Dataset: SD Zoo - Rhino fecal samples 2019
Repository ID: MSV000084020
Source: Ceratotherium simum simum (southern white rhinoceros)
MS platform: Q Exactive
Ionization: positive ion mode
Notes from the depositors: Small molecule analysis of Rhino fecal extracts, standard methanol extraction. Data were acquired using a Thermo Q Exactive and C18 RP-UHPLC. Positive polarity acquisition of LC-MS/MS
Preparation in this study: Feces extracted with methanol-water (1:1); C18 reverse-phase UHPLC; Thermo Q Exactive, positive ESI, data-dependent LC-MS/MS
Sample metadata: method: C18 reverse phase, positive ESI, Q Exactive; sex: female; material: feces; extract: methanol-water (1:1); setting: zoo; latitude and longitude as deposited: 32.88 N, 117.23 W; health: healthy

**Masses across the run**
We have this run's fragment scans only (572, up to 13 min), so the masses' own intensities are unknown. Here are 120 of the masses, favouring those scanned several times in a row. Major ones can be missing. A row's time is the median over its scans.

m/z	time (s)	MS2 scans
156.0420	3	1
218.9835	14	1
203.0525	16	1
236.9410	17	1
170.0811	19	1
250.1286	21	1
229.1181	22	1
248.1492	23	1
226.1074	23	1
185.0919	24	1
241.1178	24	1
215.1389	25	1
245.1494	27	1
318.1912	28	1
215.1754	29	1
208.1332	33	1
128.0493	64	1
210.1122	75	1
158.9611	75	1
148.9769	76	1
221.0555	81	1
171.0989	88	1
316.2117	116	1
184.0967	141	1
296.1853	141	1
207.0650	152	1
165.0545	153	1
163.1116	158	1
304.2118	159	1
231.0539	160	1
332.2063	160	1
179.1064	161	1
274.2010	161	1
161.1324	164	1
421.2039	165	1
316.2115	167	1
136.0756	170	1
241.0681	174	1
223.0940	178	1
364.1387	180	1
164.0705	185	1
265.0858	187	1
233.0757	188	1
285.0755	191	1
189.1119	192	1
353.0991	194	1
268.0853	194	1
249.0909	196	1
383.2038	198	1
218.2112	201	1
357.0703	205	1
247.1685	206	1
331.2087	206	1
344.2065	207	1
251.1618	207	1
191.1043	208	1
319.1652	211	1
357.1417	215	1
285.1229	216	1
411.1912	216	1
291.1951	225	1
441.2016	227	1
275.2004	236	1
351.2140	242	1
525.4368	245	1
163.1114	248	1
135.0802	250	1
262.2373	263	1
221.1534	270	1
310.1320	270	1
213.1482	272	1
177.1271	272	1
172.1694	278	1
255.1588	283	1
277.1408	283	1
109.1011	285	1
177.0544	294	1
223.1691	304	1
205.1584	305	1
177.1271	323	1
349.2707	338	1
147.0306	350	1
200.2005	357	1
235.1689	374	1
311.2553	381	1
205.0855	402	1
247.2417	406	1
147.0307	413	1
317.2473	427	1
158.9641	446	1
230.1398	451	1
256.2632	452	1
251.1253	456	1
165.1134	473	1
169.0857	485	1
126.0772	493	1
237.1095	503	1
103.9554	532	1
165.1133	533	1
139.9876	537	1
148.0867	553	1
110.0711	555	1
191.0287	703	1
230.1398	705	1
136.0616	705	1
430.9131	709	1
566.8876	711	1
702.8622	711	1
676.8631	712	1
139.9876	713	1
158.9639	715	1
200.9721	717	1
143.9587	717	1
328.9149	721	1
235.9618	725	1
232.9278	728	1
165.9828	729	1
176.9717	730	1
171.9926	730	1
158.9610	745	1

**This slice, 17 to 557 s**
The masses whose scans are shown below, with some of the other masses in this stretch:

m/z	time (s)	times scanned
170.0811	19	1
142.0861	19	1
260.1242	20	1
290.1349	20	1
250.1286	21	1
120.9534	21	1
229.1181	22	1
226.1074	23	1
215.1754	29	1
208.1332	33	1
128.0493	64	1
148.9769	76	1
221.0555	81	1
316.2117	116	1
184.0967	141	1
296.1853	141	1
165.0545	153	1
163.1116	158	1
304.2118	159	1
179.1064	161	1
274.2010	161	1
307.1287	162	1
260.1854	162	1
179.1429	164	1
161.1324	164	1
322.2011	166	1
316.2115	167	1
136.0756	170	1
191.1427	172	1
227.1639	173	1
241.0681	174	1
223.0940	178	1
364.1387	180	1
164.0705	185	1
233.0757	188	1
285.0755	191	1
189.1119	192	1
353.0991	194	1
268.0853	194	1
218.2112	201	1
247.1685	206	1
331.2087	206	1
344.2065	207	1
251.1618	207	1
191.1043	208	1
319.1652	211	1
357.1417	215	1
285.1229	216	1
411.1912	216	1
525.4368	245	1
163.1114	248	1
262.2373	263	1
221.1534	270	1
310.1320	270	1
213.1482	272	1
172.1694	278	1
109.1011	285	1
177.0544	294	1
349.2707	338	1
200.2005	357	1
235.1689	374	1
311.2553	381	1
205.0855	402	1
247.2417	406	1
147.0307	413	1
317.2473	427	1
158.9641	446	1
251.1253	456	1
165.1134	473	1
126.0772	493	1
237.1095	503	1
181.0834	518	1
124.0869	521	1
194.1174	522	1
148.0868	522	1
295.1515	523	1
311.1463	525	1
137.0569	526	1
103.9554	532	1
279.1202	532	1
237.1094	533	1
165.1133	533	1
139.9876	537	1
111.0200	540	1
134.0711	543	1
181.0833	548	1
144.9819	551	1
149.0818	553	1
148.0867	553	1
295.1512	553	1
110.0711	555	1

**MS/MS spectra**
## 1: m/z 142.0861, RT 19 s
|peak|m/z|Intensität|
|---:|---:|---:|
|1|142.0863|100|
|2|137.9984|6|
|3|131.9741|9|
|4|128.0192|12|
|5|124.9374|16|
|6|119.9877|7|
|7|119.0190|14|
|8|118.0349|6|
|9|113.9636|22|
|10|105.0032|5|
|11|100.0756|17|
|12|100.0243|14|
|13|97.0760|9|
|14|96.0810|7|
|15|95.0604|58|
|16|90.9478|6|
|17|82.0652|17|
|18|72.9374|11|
Best ion formula, uncertain: C7H12NO2+.

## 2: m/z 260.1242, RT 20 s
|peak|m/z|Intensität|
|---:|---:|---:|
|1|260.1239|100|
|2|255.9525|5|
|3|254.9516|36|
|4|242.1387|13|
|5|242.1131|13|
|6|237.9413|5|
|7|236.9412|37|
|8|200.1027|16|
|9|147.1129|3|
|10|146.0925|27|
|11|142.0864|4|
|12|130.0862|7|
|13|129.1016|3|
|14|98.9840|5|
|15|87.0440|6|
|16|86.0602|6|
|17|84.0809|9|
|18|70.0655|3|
Best ion formula, uncertain: C10H18N3O5+. This scan alone may not settle the call.

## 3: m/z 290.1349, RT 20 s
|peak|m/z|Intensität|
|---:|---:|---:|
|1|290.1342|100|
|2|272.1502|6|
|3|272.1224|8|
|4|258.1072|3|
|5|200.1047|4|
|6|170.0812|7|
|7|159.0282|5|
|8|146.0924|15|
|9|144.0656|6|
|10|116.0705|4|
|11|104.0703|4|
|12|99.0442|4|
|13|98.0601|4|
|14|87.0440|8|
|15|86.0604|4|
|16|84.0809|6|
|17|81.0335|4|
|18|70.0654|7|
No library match. No formula scored well. Small ions: 170.0812 C8H12NO3+, 146.0924 C5H12N3O2+, 144.0656 C6H10NO3+, 116.0705 C5H10NO2+, 104.0703 C4H10NO2+, 99.0442 C5H7O2+, 98.0601 C5H8NO+, 87.0440 C4H7O2+, 86.0604 C4H8NO+, 84.0809 C5H10N+, 81.0335 C5H5O+, 70.0654 C4H8N+. Often a marker: 84.0809 (lysine or pipecolate immonium), 70.0654 (proline immonium); isomers are possible.

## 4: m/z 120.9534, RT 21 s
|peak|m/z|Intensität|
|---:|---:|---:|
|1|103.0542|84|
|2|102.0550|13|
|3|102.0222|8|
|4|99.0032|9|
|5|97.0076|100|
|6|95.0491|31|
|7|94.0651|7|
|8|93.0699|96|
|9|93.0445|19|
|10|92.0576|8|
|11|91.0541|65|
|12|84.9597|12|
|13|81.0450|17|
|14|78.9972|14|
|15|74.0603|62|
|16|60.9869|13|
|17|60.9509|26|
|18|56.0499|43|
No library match. No formula scored well.

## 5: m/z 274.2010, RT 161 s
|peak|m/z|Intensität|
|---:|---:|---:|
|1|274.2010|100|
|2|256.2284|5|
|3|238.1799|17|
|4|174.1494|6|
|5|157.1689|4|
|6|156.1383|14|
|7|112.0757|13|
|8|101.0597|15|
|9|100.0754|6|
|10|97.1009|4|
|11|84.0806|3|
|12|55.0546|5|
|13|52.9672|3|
Ion C14H28NO4+, likely [M+H]+ of C14H27NO4; structure open. Confidence 0.96.
Chance of each structure for C14H27NO4 [M+H]+: 16% O=C(O)CCCCCCCCNCCCCC(=O)O (in silico); 84% something else
Fragment ions: 55.0546 = C4H7+; 84.0806 = C5H10N+; 97.1009 = C7H13+; 100.0754 = C5H10NO+; 101.0597 = C5H9O2+; 112.0757 = C6H10NO+; 156.1383 = C9H18NO+; 174.1494 = C9H20NO2+; 238.1799 = C14H24NO2+ (2 H2O lost); 274.2010 = C14H28NO4+ (precursor)

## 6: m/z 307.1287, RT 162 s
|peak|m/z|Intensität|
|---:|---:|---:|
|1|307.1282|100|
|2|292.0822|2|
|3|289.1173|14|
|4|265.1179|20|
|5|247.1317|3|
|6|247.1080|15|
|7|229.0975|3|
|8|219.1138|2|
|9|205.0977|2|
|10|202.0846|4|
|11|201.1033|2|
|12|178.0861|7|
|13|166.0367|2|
Ion C15H19N2O5+, likely [M+H]+ of C15H18N2O5; structure open. Confidence 0.87.
Fragment ions: 178.0861 = C10H12NO2+; 205.0977 = C11H13N2O2+; 229.0975 = C13H13N2O2+ (C2H6O3 lost); 247.1080 = C13H15N2O3+ (C2H4O2 lost); 265.1179 = C13H17N2O4+ (C2H2O lost); 289.1173 = C15H17N2O4+ (H2O lost); 307.1282 = C15H19N2O5+ (precursor)

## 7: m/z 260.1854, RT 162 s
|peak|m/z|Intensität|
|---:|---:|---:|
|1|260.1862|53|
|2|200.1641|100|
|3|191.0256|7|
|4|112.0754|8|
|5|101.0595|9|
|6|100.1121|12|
Ion formula C13H26NO4+; adduct and structure open. Confidence 0.97.
Fragment ions: 100.1121 = C6H14N+; 101.0595 = C5H9O2+; 112.0754 = C6H10NO+; 200.1641 = C11H22NO2+ (C2H4O2 lost); 260.1862 = C13H26NO4+ (precursor)

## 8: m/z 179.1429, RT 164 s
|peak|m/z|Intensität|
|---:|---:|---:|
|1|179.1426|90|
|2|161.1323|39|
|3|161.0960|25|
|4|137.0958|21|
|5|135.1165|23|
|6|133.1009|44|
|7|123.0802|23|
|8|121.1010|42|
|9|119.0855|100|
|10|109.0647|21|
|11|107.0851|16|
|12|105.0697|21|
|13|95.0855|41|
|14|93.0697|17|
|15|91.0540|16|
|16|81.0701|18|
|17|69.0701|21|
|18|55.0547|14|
Ion formula C12H19O+; adduct and structure open. Confidence 1.00.
Fragment ions: 55.0547 = C4H7+; 69.0701 = C5H9+; 81.0701 = C6H9+ (C6H10O lost); 91.0540 = C7H7+ (C5H12O lost); 93.0697 = C7H9+ (C5H10O lost); 95.0855 = C7H11+ (C5H8O lost); 105.0697 = C8H9+ (C4H10O lost); 107.0851 = C8H11+ (C4H8O lost); 109.0647 = C7H9O+ (C5H10 lost); 119.0855 = C9H11+ (C3H8O lost); 121.1010 = C9H13+ (C3H6O lost); 123.0802 = C8H11O+ (C4H8 lost); 133.1009 = C10H13+ (C2H6O lost); 135.1165 = C10H15+ (C2H4O lost); 137.0958 = C9H13O+ (C3H6 lost); 161.1323 = C12H17+ (H2O lost); 179.1426 = C12H19O+ (precursor)

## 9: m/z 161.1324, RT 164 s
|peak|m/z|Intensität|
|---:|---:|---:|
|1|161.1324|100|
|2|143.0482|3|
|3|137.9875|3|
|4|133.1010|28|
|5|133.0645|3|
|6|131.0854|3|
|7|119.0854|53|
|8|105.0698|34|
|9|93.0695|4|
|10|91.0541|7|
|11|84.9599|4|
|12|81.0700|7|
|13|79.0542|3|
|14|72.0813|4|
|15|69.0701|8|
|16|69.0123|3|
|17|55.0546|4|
Ion formula C12H17+; adduct and structure open. Confidence 0.99.
Fragment ions: 55.0546 = C4H7+; 69.0701 = C5H9+ (C7H8 lost); 79.0542 = C6H7+ (C6H10 lost); 81.0700 = C6H9+ (C6H8 lost); 91.0541 = C7H7+ (C5H10 lost); 93.0695 = C7H9+ (C5H8 lost); 105.0698 = C8H9+ (C4H8 lost); 119.0854 = C9H11+ (C3H6 lost); 131.0854 = C10H11+ (C2H6 lost); 133.1010 = C10H13+ (C2H4 lost); 161.1324 = C12H17+ (precursor)

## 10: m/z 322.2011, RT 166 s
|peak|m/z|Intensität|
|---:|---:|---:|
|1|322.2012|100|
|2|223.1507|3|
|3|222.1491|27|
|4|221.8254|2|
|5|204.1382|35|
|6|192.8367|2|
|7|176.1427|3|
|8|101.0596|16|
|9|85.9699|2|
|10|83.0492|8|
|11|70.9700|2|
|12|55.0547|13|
Ion formula C18H28NO4+; adduct and structure open. Confidence 1.00.
Fragment ions: 55.0547 = C4H7+; 83.0492 = C5H7O+; 101.0596 = C5H9O2+; 176.1427 = C12H18N+; 204.1382 = C13H18NO+; 222.1491 = C13H20NO2+; 322.2012 = C18H28NO4+ (precursor)

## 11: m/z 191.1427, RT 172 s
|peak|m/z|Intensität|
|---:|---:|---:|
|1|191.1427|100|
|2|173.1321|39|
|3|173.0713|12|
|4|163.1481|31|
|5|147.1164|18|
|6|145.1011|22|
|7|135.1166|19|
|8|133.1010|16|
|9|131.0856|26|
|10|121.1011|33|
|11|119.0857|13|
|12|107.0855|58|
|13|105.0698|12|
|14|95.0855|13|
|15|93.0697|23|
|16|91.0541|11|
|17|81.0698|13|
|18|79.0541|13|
Ion formula C13H19O+; adduct and structure open. Confidence 1.00.
Fragment ions: 79.0541 = C6H7+; 81.0698 = C6H9+; 91.0541 = C7H7+; 93.0697 = C7H9+ (C6H10O lost); 95.0855 = C7H11+ (C6H8O lost); 105.0698 = C8H9+ (C5H10O lost); 107.0855 = C8H11+ (C5H8O lost); 119.0857 = C9H11+ (C4H8O lost); 121.1011 = C9H13+ (C4H6O lost); 131.0856 = C10H11+ (C3H8O lost); 133.1010 = C10H13+ (C3H6O lost); 135.1166 = C10H15+ (C3H4O lost); 145.1011 = C11H13+ (C2H6O lost); 147.1164 = C11H15+ (C2H4O lost); 163.1481 = C12H19+ (CO lost); 173.1321 = C13H17+ (H2O lost); 191.1427 = C13H19O+ (precursor)

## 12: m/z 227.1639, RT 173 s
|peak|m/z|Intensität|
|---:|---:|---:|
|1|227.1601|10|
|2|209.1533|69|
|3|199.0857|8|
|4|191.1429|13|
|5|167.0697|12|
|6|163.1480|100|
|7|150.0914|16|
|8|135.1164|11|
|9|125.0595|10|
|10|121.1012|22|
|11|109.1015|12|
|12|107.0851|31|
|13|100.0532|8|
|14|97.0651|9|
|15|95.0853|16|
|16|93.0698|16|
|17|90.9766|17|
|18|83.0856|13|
Ion C13H23O3+, likely [M+H]+ of C13H22O3; structure open. Confidence 0.89.
Fragment ions: 83.0856 = C6H11+; 93.0698 = C7H9+; 95.0853 = C7H11+; 97.0651 = C6H9O+; 107.0851 = C8H11+; 109.1015 = C8H13+; 121.1012 = C9H13+; 125.0595 = C7H9O2+; 135.1164 = C10H15+ (C3H8O3 lost); 163.1480 = C12H19+ (CH2O2 + H2O lost); 191.1429 = C13H19O+ (2 H2O lost); 209.1533 = C13H21O2+ (H2O lost)

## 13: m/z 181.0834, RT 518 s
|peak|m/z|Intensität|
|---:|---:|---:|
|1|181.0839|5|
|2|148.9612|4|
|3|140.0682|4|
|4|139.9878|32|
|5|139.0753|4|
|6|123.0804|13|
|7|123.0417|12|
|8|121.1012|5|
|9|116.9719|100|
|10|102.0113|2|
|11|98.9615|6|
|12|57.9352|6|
Best ion formula, uncertain: C8H14NaO3+. May be an in-source fragment. Some main peaks are unassigned, so the spectrum may be mixed.

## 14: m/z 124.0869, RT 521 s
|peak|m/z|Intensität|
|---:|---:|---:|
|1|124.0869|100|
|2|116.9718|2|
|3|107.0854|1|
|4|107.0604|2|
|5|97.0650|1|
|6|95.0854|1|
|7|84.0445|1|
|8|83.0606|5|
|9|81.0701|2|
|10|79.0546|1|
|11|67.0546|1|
Ion formula C6H10N3+; adduct and structure open.

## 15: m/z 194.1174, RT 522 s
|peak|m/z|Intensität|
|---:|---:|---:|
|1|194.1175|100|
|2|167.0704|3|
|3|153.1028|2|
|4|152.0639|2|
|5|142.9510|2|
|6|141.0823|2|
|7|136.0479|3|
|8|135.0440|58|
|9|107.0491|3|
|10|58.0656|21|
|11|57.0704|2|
Tentatively (4-carboxyphenyl)methyl-trimethylazanium, C[N+](C)(C)Cc1ccc(C(=O)O)cc1 (C11H16NO2, [M]+). Confidence 0.57.
Chance of each structure for C11H16NO2 [M]+: 57% (4-carboxyphenyl)methyl-trimethylazanium, C[N+](C)(C)Cc1ccc(C(=O)O)cc1; 6% (3-carboxyphenyl)methyl-trimethylazanium, C[N+](C)(C)Cc1cccc(C(=O)O)c1; 37% something else
Fragment ions: 58.0656 = C3H8N+; 107.0491 = C7H7O+ (C4H9NO lost); 135.0440 = C8H7O2+ (C3H9N lost); 194.1175 = C11H16NO2+ (precursor)

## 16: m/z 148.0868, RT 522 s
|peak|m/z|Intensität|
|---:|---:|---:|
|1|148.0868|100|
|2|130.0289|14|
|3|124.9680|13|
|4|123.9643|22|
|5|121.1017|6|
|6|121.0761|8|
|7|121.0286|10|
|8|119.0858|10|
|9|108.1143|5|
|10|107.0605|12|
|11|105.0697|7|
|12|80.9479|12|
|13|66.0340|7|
Best ion formula, uncertain: C8H10N3+.

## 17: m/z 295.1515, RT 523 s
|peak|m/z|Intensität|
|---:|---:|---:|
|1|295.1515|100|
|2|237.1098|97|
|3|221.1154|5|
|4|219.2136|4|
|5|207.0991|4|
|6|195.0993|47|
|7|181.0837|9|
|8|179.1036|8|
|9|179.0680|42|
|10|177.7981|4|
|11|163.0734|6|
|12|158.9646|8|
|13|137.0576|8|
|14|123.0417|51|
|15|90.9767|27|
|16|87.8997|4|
Best ion formula, uncertain: C14H24NaO5+. Confidence 0.58.
Fragment ions: 123.0417 = C5H8NaO2+; 137.0576 = C6H10NaO2+; 163.0734 = C8H12NaO2+; 179.0680 = C8H12NaO3+; 179.1036 = C9H16NaO2+; 181.0837 = C8H14NaO3+; 195.0993 = C9H16NaO3+; 207.0991 = C10H16NaO3+ (C4H8O2 lost); 221.1154 = C11H18NaO3+ (C3H6O2 lost); 237.1098 = C11H18NaO4+ (C3H6O lost); 295.1515 = C14H24NaO5+ (precursor)

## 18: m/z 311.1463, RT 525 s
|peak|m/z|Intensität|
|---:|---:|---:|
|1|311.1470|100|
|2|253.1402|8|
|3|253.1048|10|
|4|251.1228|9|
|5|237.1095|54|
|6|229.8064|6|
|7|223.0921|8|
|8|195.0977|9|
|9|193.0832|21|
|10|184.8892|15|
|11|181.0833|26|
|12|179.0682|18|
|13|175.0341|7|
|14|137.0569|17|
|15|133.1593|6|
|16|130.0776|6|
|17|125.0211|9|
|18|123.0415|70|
Ion C14H24NaO6+, likely [M+Na]+ of C14H24O6; structure open. Confidence 0.84.
Fragment ions: 123.0415 = C5H8NaO2+; 125.0211 = C4H6NaO3+; 137.0569 = C6H10NaO2+; 179.0682 = C8H12NaO3+; 181.0833 = C8H14NaO3+; 193.0832 = C9H14NaO3+; 237.1095 = C11H18NaO4+ (C3H6O2 lost); 253.1048 = C11H18NaO5+ (C3H6O lost); 253.1402 = C12H22NaO4+ (C2H2O2 lost); 311.1470 = C14H24NaO6+ (precursor)

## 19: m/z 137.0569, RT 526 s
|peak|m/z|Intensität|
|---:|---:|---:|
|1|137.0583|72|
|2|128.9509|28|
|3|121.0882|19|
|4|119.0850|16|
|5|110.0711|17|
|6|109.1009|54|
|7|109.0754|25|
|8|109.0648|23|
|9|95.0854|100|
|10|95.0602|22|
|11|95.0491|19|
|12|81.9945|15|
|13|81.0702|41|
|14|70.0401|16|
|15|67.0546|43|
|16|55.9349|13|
Best ion formula, uncertain: C6H10NaO2+. May be an in-source fragment.

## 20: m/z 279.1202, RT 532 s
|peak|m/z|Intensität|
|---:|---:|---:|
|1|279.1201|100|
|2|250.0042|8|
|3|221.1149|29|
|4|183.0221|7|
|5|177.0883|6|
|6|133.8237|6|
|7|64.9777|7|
Best ion formula, uncertain: C13H20NaO5+. This scan alone may not settle the call. Confidence 0.70.
Fragment ions: 177.0883 = C9H14NaO2+; 221.1149 = C11H18NaO3+ (C2H2O2 lost); 279.1201 = C13H20NaO5+ (precursor)

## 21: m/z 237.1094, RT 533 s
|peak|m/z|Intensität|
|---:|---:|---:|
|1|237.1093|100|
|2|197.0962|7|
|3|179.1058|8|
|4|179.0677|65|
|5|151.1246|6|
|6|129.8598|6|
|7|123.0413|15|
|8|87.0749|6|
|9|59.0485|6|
Best ion formula, uncertain: C11H18NaO4+. Confidence 0.74.
Fragment ions: 59.0485 = C3H7O+; 123.0413 = C5H8NaO2+; 179.0677 = C8H12NaO3+ (C3H6O lost); 179.1058 = C11H15O2+; 237.1093 = C11H18NaO4+ (precursor)

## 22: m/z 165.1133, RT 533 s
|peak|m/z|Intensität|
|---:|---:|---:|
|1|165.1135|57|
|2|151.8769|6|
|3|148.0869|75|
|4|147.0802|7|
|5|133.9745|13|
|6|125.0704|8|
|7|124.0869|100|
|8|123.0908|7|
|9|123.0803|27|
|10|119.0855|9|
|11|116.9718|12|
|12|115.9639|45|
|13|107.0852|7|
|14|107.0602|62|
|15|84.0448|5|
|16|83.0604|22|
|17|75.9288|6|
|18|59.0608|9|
Best ion formula, uncertain: C8H13N4+. Confidence 0.88.
Fragment ions: 59.0608 = C2H7N2+; 83.0604 = C4H7N2+ (C4H6N2 lost); 107.0602 = C6H7N2+ (C2H6N2 lost); 123.0908 = C7H11N2+ (CH2N2 lost); 124.0869 = C6H10N3+ (C2H3N lost); 148.0869 = C8H10N3+ (NH3 lost); 165.1135 = C8H13N4+ (precursor)

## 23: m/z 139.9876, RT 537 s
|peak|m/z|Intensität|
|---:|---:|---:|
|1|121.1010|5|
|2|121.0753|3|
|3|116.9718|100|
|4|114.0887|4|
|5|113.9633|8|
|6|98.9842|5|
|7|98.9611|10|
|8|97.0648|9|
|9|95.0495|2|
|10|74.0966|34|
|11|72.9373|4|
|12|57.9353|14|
Reads as inorganic or metal-containing ion. Confidence 0.80.

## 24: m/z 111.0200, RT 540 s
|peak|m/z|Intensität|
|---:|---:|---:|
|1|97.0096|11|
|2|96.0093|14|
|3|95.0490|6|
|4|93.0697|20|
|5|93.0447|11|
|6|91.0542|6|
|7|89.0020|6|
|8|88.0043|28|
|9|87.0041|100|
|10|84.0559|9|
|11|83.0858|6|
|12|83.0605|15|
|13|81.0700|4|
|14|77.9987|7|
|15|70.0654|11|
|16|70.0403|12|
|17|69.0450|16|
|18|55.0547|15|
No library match. No formula scored well.

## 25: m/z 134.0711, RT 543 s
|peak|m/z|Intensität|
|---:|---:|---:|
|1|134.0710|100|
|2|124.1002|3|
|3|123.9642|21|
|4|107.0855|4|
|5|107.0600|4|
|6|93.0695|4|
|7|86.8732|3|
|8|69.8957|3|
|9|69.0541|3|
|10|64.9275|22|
Ion formula C7H8N3+; adduct and structure open.

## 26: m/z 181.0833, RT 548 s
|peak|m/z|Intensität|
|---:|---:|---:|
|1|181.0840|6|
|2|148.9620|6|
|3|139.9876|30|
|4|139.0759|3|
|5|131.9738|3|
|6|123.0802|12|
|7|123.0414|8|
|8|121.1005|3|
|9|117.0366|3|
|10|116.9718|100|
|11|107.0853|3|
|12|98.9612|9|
Best ion formula, uncertain: C8H14NaO3+. May be an in-source fragment. Some main peaks are unassigned, so the spectrum may be mixed.

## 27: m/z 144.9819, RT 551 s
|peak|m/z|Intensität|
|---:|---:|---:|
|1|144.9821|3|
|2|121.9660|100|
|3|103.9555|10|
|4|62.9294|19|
Reads as inorganic or metal-containing ion. Confidence 0.80.

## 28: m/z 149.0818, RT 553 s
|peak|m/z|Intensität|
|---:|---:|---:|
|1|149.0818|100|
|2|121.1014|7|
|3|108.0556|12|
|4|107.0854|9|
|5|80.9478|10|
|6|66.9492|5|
Best ion formula, uncertain: C7H9N4+.

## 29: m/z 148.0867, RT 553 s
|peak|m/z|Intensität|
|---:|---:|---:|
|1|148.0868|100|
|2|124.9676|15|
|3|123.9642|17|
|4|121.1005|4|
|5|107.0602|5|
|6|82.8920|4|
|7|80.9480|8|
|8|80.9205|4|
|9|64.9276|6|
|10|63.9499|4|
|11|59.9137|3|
Best ion formula, uncertain: C8H10N3+.

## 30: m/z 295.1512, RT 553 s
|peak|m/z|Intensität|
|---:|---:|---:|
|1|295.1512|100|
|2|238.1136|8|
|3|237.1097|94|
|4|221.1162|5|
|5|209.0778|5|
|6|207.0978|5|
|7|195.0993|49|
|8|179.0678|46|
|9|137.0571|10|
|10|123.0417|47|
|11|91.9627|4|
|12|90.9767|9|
Ion C14H24NaO5+, likely [M+Na]+ of C14H24O5; structure open. Confidence 0.82.
Chance of each structure for C14H24O5 [M+Na]+: 10% CC(CC1COC(C)(C)O1)C1OC(C)(C)OC1C=O; 5% CC=CC1OC(C)(C)OC1C(O)C1COC(C)(C)O1; 85% something else
Fragment ions: 123.0417 = C5H8NaO2+; 137.0571 = C6H10NaO2+; 179.0678 = C8H12NaO3+; 195.0993 = C9H16NaO3+; 209.0778 = C9H14NaO4+ (C5H10O lost); 221.1162 = C13H17O3+; 237.1097 = C11H18NaO4+ (C3H6O lost); 295.1512 = C14H24NaO5+ (precursor)

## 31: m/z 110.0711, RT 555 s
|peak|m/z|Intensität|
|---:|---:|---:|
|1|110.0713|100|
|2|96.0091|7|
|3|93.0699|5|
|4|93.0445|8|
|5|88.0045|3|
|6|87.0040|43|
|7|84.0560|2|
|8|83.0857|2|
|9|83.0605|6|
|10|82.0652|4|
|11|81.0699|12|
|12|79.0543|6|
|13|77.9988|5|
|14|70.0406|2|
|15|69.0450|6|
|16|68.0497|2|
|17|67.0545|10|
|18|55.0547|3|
Ion C5H8N3+, likely [M+H]+ of C5H7N3; structure open.

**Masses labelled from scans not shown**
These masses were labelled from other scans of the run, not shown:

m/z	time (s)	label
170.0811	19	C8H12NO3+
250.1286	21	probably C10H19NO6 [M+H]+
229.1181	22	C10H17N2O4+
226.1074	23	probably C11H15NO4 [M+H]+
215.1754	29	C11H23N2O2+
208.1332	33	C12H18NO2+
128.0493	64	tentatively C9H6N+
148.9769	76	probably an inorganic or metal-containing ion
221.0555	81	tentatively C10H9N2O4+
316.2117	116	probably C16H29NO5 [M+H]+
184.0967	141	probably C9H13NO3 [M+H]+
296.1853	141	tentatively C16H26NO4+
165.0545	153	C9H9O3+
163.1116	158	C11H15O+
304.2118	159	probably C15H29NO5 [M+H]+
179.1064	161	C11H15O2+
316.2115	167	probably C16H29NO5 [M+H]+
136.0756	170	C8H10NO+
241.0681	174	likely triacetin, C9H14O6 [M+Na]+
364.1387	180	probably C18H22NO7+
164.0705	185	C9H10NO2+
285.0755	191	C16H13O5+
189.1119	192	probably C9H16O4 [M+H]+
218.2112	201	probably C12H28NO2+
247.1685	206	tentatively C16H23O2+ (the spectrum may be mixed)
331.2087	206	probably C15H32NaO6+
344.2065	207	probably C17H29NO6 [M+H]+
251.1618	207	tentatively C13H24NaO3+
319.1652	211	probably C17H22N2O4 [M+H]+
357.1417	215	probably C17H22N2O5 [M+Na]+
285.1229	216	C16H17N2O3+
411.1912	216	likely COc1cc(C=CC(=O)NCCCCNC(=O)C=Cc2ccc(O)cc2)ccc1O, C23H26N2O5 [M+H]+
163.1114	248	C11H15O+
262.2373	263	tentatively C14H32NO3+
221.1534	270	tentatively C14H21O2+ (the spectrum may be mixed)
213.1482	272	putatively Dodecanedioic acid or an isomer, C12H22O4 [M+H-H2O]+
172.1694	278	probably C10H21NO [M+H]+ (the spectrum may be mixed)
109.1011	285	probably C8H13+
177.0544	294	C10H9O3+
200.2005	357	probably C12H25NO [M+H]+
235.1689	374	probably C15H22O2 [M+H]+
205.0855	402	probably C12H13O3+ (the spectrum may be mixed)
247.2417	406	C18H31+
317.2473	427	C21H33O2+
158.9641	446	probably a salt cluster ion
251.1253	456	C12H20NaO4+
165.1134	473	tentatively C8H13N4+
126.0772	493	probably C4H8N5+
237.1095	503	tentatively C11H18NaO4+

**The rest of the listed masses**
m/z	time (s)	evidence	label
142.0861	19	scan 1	tentatively C7H12NO2+
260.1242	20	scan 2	tentatively C10H18N3O5+
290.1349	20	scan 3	unlabelled
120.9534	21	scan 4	unlabelled
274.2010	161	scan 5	probably C14H27NO4 [M+H]+
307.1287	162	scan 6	probably C15H18N2O5 [M+H]+
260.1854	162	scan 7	C13H26NO4+
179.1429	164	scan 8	C12H19O+
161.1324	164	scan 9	C12H17+
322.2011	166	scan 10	C18H28NO4+
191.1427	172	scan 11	C13H19O+
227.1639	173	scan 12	probably C13H22O3 [M+H]+
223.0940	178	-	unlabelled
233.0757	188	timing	probably [M+2Na-H]+ of the molecule that gives 189.1119 (C9H16O4)
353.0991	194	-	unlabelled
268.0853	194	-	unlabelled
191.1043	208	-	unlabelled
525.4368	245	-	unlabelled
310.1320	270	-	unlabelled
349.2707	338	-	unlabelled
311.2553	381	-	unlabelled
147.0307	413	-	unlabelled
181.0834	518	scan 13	tentatively C8H14NaO3+ (the spectrum may be mixed)
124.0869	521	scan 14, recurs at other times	probably C6H10N3+ (perhaps background, or a peak's tail)
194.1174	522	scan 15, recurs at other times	tentatively (4-carboxyphenyl)methyl-trimethylazanium, C11H16NO2 [M]+, usually a lab contaminant (perhaps background, or a peak's tail)
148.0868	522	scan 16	tentatively C8H10N3+
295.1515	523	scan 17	tentatively C14H24NaO5+
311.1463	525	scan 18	probably C14H24O6 [M+Na]+
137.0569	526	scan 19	tentatively C6H10NaO2+
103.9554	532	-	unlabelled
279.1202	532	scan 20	tentatively C13H20NaO5+
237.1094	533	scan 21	tentatively C11H18NaO4+
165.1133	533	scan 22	tentatively C8H13N4+
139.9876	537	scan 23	probably an inorganic or metal-containing ion
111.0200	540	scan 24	unlabelled
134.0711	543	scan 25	probably C7H8N3+
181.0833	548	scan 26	tentatively C8H14NaO3+ (the spectrum may be mixed)
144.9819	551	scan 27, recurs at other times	probably an inorganic or metal-containing ion (perhaps background, or a peak's tail)
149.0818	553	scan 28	tentatively C7H9N4+
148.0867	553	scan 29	tentatively C8H10N3+
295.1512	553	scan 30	probably C14H24O5 [M+Na]+
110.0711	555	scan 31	probably C5H7N3 [M+H]+

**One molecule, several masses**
- At 192 s, 2 masses probably come from one molecule, C9H16O4: 189.1119 [M+H]+ and 233.0757 [M+2Na-H]+.